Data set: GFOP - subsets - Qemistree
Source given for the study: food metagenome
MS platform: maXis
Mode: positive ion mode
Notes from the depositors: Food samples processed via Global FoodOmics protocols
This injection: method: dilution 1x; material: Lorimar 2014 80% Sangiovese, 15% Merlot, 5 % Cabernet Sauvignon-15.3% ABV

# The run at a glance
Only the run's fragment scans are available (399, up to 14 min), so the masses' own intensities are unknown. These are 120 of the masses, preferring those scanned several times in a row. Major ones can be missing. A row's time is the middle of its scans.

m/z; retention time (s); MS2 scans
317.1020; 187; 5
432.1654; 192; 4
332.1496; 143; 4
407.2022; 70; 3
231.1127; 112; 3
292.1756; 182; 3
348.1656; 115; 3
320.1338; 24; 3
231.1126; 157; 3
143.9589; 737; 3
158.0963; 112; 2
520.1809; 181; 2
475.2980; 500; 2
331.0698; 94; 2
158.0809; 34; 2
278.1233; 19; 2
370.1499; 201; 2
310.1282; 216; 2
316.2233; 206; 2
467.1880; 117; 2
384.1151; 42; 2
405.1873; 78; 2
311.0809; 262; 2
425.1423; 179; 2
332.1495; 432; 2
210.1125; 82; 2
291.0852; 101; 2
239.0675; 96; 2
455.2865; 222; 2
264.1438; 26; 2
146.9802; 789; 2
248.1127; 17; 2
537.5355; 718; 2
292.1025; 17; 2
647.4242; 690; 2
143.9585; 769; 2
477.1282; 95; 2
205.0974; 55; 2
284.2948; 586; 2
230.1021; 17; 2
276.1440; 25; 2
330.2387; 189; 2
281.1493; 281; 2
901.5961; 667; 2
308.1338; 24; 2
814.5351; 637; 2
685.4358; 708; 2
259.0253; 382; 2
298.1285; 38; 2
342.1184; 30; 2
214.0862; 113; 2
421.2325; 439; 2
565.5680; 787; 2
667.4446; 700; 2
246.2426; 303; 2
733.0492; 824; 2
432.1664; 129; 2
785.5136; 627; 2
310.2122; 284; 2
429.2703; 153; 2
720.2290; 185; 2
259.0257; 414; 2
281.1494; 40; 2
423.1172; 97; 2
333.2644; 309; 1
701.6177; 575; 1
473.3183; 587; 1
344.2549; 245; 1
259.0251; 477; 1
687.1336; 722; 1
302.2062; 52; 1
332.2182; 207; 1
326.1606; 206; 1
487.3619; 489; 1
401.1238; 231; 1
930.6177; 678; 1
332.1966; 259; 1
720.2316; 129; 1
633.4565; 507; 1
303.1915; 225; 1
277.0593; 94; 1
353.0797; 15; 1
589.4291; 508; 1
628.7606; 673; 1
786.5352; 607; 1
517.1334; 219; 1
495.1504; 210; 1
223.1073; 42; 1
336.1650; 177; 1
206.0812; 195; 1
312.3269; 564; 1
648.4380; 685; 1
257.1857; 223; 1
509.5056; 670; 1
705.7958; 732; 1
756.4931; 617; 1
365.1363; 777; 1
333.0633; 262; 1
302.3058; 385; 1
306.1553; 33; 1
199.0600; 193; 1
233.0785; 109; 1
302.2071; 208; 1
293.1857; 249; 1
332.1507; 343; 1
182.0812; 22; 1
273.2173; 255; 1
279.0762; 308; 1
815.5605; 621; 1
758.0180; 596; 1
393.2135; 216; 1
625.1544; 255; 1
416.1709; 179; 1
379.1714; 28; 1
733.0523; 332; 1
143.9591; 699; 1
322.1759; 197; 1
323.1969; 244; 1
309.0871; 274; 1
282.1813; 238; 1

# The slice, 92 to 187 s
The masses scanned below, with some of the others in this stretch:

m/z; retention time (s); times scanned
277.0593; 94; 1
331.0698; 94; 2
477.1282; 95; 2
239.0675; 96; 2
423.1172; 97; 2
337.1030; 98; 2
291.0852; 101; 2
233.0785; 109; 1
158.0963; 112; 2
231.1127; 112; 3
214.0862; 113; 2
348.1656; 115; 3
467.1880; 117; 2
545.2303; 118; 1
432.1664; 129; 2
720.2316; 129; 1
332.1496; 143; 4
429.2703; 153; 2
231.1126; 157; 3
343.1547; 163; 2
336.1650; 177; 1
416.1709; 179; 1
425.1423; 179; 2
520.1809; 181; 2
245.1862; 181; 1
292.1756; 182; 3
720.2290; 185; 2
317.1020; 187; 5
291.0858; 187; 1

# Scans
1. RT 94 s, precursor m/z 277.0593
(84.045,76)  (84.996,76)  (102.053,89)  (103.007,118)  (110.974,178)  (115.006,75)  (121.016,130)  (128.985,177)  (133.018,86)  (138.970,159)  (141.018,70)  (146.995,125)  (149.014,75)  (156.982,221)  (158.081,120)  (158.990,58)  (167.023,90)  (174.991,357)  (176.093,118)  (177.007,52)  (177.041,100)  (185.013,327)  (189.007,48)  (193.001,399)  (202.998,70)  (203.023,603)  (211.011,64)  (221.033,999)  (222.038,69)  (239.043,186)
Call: Likely metal adduct ion.

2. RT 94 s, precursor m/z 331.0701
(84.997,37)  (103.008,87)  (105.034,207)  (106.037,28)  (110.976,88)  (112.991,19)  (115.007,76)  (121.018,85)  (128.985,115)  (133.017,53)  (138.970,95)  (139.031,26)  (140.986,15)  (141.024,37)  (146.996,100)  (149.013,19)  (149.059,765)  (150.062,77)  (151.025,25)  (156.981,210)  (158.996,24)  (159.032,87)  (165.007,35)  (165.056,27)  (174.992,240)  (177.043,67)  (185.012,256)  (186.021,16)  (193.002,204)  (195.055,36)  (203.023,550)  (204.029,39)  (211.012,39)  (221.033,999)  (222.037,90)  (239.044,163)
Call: Probably not a sample metabolite as such: calcium adduct ion, CaC12H19O8+.

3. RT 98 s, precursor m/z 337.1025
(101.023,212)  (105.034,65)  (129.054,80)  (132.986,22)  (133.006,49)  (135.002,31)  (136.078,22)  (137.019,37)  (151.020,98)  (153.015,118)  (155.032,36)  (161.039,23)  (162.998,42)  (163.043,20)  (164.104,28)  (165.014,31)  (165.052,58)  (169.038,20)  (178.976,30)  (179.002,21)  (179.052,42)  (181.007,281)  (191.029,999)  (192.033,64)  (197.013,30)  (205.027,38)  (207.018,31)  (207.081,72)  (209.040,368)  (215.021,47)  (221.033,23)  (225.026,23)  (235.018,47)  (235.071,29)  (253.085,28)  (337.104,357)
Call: By mass alone: 129.054 C6H9O3+, 101.023 C4H5O3+. No confident formula. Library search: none.

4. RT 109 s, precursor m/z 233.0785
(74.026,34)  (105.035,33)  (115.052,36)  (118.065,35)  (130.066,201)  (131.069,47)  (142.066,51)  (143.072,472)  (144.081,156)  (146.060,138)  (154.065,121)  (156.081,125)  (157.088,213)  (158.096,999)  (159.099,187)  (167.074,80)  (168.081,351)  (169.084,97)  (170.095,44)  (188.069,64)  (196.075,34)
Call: By mass alone: 156.081 C11H10N+. No confident formula. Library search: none.

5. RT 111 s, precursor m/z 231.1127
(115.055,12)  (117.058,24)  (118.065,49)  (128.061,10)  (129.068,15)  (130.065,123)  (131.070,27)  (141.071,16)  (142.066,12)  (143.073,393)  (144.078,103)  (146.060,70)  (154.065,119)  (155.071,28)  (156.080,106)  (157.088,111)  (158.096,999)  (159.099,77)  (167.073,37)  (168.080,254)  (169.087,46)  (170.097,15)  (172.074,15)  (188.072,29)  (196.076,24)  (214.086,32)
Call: [M+H]+ of Tetrahydroharman-3-carboxylic acid (C13H14N2O2); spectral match. CC1NC(C(=O)O)Cc2c1[nH]c1ccccc21.
Peak assignments: 214.086 = C13H12NO2+ (loss of NH3); 196.076 = C13H10NO+ (loss of H2O + NH3); 170.097 = C12H12N+ (loss of CH3NO2); 168.080 = C12H10N+ (loss of CH5NO2); 158.096 = C11H12N+ (loss of C2H3NO2); 157.088 = C11H11N+•; 156.080 = C11H10N+ (loss of C2H5NO2); 154.065 = C11H8N+ (loss of C2H7NO2); 146.060 = C9H8NO+ (loss of C4H7NO); 143.073 = C10H9N+•; 130.065 = C9H8N+ indolylmethyl (quinolinium); 118.065 = C8H8N+

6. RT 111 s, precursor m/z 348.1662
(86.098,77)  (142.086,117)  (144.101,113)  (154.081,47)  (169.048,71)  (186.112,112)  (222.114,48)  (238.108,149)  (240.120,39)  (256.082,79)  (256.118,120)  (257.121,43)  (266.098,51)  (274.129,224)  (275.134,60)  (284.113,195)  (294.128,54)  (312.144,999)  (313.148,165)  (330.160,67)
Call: Ion C15H26NO8+, likely [M+H]+ of C15H25NO8; structure open.
Peak assignments: 312.144 = C15H22NO6+ (loss of 2 H2O); 284.113 = C13H18NO6+; 274.129 = C12H20NO6+ (loss of C3H6O2); 256.118 = C12H18NO5+ (loss of C3H8O3); 238.108 = C12H16NO4+; 186.112 = C9H16NO3+; 142.086 = C7H12NO2+

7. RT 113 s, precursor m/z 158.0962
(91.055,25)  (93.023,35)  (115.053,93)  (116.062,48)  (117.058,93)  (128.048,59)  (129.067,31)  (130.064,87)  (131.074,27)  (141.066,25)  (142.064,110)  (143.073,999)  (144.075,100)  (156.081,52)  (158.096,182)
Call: Ion formula C11H12N+; adduct and structure open. May be an in-source fragment.
Peak assignments: 158.096 = C11H12N+ (precursor); 143.073 = C10H9N+•; 130.064 = C9H8N+ (loss of C2H4)

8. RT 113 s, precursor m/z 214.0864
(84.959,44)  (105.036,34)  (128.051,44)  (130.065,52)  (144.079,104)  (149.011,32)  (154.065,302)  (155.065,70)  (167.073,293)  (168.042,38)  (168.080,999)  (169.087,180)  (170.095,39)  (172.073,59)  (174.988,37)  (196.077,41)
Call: Comes out with scan 5, and together they fit one molecule, C13H14N2O2, as [M+H]+ there and [M+H-NH3]+ here. So this ion is probably C13H12NO2+.
Peak assignments: 168.080 = C12H10N+ (loss of CH2O2); 167.073 = C12H9N+•; 154.065 = C11H8N+ (loss of C2H4O2); 130.065 = C9H8N+ (loss of C4H4O2)

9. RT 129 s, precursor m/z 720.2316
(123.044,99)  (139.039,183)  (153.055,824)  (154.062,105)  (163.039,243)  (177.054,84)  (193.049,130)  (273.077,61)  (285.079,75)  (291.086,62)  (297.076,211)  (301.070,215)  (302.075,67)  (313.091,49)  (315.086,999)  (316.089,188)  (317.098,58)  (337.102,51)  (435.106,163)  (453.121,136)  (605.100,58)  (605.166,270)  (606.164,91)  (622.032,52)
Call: Tentative composition C37H38NO14+.
Peak assignments: 605.166 = C32H29O12+; 453.121 = C27H19NO6+•; 435.106 = C24H19O8+; 315.086 = C17H15O6+; 313.091 = C14H17O8+; 301.070 = C16H13O6+; 297.076 = C17H13O5+; 291.086 = C15H15O6+; 193.049 = C10H9O4+; 177.054 = C10H9O3+; 163.039 = C9H7O3+; 154.062 = C8H10O3+•; 153.055 = C8H9O3+; 139.039 = C7H7O3+; 123.044 = C7H7O2+

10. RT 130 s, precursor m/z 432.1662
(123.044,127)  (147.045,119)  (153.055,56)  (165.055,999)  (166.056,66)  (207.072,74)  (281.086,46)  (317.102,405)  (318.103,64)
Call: Tentative composition C22H26NO8+.
Peak assignments: 317.102 = C17H17O6+; 165.055 = C9H9O3+; 153.055 = C8H9O3+; 123.044 = C7H7O2+

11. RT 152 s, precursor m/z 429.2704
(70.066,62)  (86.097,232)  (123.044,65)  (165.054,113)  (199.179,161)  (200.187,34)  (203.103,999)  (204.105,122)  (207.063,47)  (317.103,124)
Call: Ion C20H37N4O6+, likely [M+H]+ of C20H36N4O6; structure open. Likely class: Polypeptides.
Peak assignments: 203.103 = C8H15N2O4+; 165.054 = C9H9O3+; 123.044 = C7H7O2+; 86.097 = C5H12N+

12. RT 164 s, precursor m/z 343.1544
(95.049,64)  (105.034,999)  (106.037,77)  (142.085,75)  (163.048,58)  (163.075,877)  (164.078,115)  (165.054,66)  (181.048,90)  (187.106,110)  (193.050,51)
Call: Likely Di(propylene glycol) dibenzoate, CC(COCC(C)OC(=O)c1ccccc1)OC(=O)c1ccccc1 or a close isomer (C20H22O5, [M+H]+). Likely class: Benzene and substituted derivatives.
Ranked candidates for C20H22O5 [M+H]+: Di(propylene glycol) dibenzoate, CC(COCC(C)OC(=O)c1ccccc1)OC(=O)c1ccccc1: 0.30; 2-(2-benzoyloxypropoxy)propyl benzoate, CC(COC(=O)c1ccccc1)OCC(C)OC(=O)c1ccccc1: 0.11; 3-(3-benzoyloxypropoxy)propyl benzoate, O=C(OCCCOCCCOC(=O)c1ccccc1)c1ccccc1: 0.10; 2-(1-benzoyloxypropan-2-yloxy)propyl benzoate, CC(COC(=O)c1ccccc1)OC(C)COC(=O)c1ccccc1: 0.09; other: 0.40
Peak assignments: 193.050 = C10H9O4+; 165.054 = C9H9O3+; 163.075 = C10H11O2+; 105.034 = C7H5O+; 95.049 = C6H7O+

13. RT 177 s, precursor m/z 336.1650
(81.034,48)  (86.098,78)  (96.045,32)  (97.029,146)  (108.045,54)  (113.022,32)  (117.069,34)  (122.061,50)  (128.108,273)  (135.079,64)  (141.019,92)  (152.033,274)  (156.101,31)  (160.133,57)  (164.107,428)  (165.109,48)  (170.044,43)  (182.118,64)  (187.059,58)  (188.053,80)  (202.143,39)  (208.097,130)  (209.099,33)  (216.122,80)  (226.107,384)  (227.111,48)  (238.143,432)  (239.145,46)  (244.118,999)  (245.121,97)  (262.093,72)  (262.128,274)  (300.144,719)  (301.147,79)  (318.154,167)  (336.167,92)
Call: Ion C14H26NO8+, likely [M+H]+ of C14H25NO8; structure open.
Peak assignments: 336.167 = C14H26NO8+ (precursor); 318.154 = C14H24NO7+ (loss of H2O); 300.144 = C14H22NO6+ (loss of 2 H2O); 262.128 = C11H20NO6+ (loss of C3H6O2); 262.093 = C10H16NO7+ (loss of C4H10O); 244.118 = C11H18NO5+ (loss of C3H8O3); 238.143 = C13H20NO3+; 226.107 = C11H16NO4+; 216.122 = C10H18NO4+; 208.097 = C11H14NO3+; 187.059 = C8H11O5+; 182.118 = C10H16NO2+; 170.044 = C7H8NO4+; 164.107 = C10H14NO+; 160.133 = C8H18NO2+; 152.033 = C7H6NO3+; 141.019 = C6H5O4+; 135.079 = C9H11O+; 128.108 = C7H14NO+; 122.061 = C7H8NO+; 108.045 = C6H6NO+; 97.029 = C5H5O2+; 81.034 = C5H5O+

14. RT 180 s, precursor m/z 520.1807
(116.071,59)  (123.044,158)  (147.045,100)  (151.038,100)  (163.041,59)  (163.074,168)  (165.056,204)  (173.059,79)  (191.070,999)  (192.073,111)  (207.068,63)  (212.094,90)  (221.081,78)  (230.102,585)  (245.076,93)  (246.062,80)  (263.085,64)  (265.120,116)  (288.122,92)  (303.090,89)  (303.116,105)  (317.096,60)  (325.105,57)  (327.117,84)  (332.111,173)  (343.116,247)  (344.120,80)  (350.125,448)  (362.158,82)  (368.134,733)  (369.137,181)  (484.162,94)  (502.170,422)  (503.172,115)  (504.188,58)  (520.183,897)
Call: Ion C25H30NO11+, likely [M+H]+ of C25H29NO11; structure open.
Peak assignments: 520.183 = C25H30NO11+ (precursor); 502.170 = C25H28NO10+ (loss of H2O); 484.162 = C25H26NO9+ (loss of 2 H2O); 368.134 = C17H22NO8+; 362.158 = C19H24NO6+; 343.116 = C19H19O6+; 332.111 = C14H20O9+•; 325.105 = C19H17O5+; 288.122 = C16H18NO4+; 263.085 = C21H11+; 230.102 = C10H16NO5+; 221.081 = C12H13O4+; 191.070 = C11H11O3+; 173.059 = C11H9O2+; 151.038 = C8H7O3+; 147.045 = C9H7O2+; 123.044 = C7H7O2+; 116.071 = C5H10NO2+

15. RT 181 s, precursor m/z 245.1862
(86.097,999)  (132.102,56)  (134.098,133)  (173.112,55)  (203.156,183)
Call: Ion C12H25N2O3+, likely [M+H]+ of C12H24N2O3; structure open.
Peak assignments: 132.102 = C6H14NO2+; 86.097 = C5H12N+

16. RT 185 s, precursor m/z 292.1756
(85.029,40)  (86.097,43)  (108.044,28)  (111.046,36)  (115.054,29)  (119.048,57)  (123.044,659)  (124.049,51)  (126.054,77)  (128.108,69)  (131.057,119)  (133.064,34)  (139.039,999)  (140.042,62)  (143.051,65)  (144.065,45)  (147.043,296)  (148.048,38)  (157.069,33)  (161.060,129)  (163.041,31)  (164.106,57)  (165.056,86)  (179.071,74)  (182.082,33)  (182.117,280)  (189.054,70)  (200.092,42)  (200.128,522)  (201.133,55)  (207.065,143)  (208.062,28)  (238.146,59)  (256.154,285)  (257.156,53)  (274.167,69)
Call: Ion C13H26NO6+, likely [M+H]+ of C13H25NO6; structure open.
Peak assignments: 256.154 = C13H22NO4+ (loss of 2 H2O); 200.128 = C10H18NO3+ (loss of C3H8O3); 182.117 = C10H16NO2+; 179.071 = C10H11O3+; 164.106 = C10H14NO+; 161.060 = C10H9O2+; 147.043 = C9H7O2+; 144.065 = C6H10NO3+; 139.039 = C7H7O3+; 128.108 = C7H14NO+; 126.054 = C6H8NO2+; 123.044 = C7H7O2+; 119.048 = C8H7O+; 86.097 = C5H12N+; 85.029 = C4H5O2+

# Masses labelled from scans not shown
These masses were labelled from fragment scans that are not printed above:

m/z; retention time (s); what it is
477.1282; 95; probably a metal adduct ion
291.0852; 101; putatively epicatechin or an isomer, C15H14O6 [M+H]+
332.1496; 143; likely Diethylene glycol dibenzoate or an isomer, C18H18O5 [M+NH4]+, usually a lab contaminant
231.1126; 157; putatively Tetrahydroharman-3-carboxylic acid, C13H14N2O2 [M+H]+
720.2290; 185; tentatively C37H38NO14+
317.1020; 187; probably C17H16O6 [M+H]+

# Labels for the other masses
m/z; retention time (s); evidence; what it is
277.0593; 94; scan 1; probably a metal adduct ion
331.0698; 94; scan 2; probably a calcium adduct ion
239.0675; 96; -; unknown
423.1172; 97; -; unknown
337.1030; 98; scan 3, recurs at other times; unknown (perhaps background, or a peak's tail)
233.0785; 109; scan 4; unknown
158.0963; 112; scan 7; probably C11H12N+
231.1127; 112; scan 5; putatively Tetrahydroharman-3-carboxylic acid, C13H14N2O2 [M+H]+
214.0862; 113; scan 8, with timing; probably [M+H-NH3]+ of the molecule that gives 231.1127 (putatively Tetrahydroharman-3-carboxylic acid)
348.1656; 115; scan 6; probably C15H25NO8 [M+H]+
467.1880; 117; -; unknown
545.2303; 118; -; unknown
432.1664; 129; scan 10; tentatively C22H26NO8+
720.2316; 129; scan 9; tentatively C37H38NO14+
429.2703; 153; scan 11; probably C20H36N4O6 [M+H]+
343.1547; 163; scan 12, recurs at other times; likely Di(propylene glycol) dibenzoate or an isomer, C20H22O5 [M+H]+, usually a lab contaminant (perhaps background, or a peak's tail)
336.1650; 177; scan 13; probably C14H25NO8 [M+H]+
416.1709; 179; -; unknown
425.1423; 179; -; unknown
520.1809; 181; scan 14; probably C25H29NO11 [M+H]+
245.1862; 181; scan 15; probably C12H24N2O3 [M+H]+
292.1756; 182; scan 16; probably C13H25NO6 [M+H]+
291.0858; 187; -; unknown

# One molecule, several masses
- At 112 s, 2 masses probably come from one molecule, putatively Tetrahydroharman-3-carboxylic acid (C13H14N2O2): 231.1127 [M+H]+ and 214.0862 [M+H-NH3]+.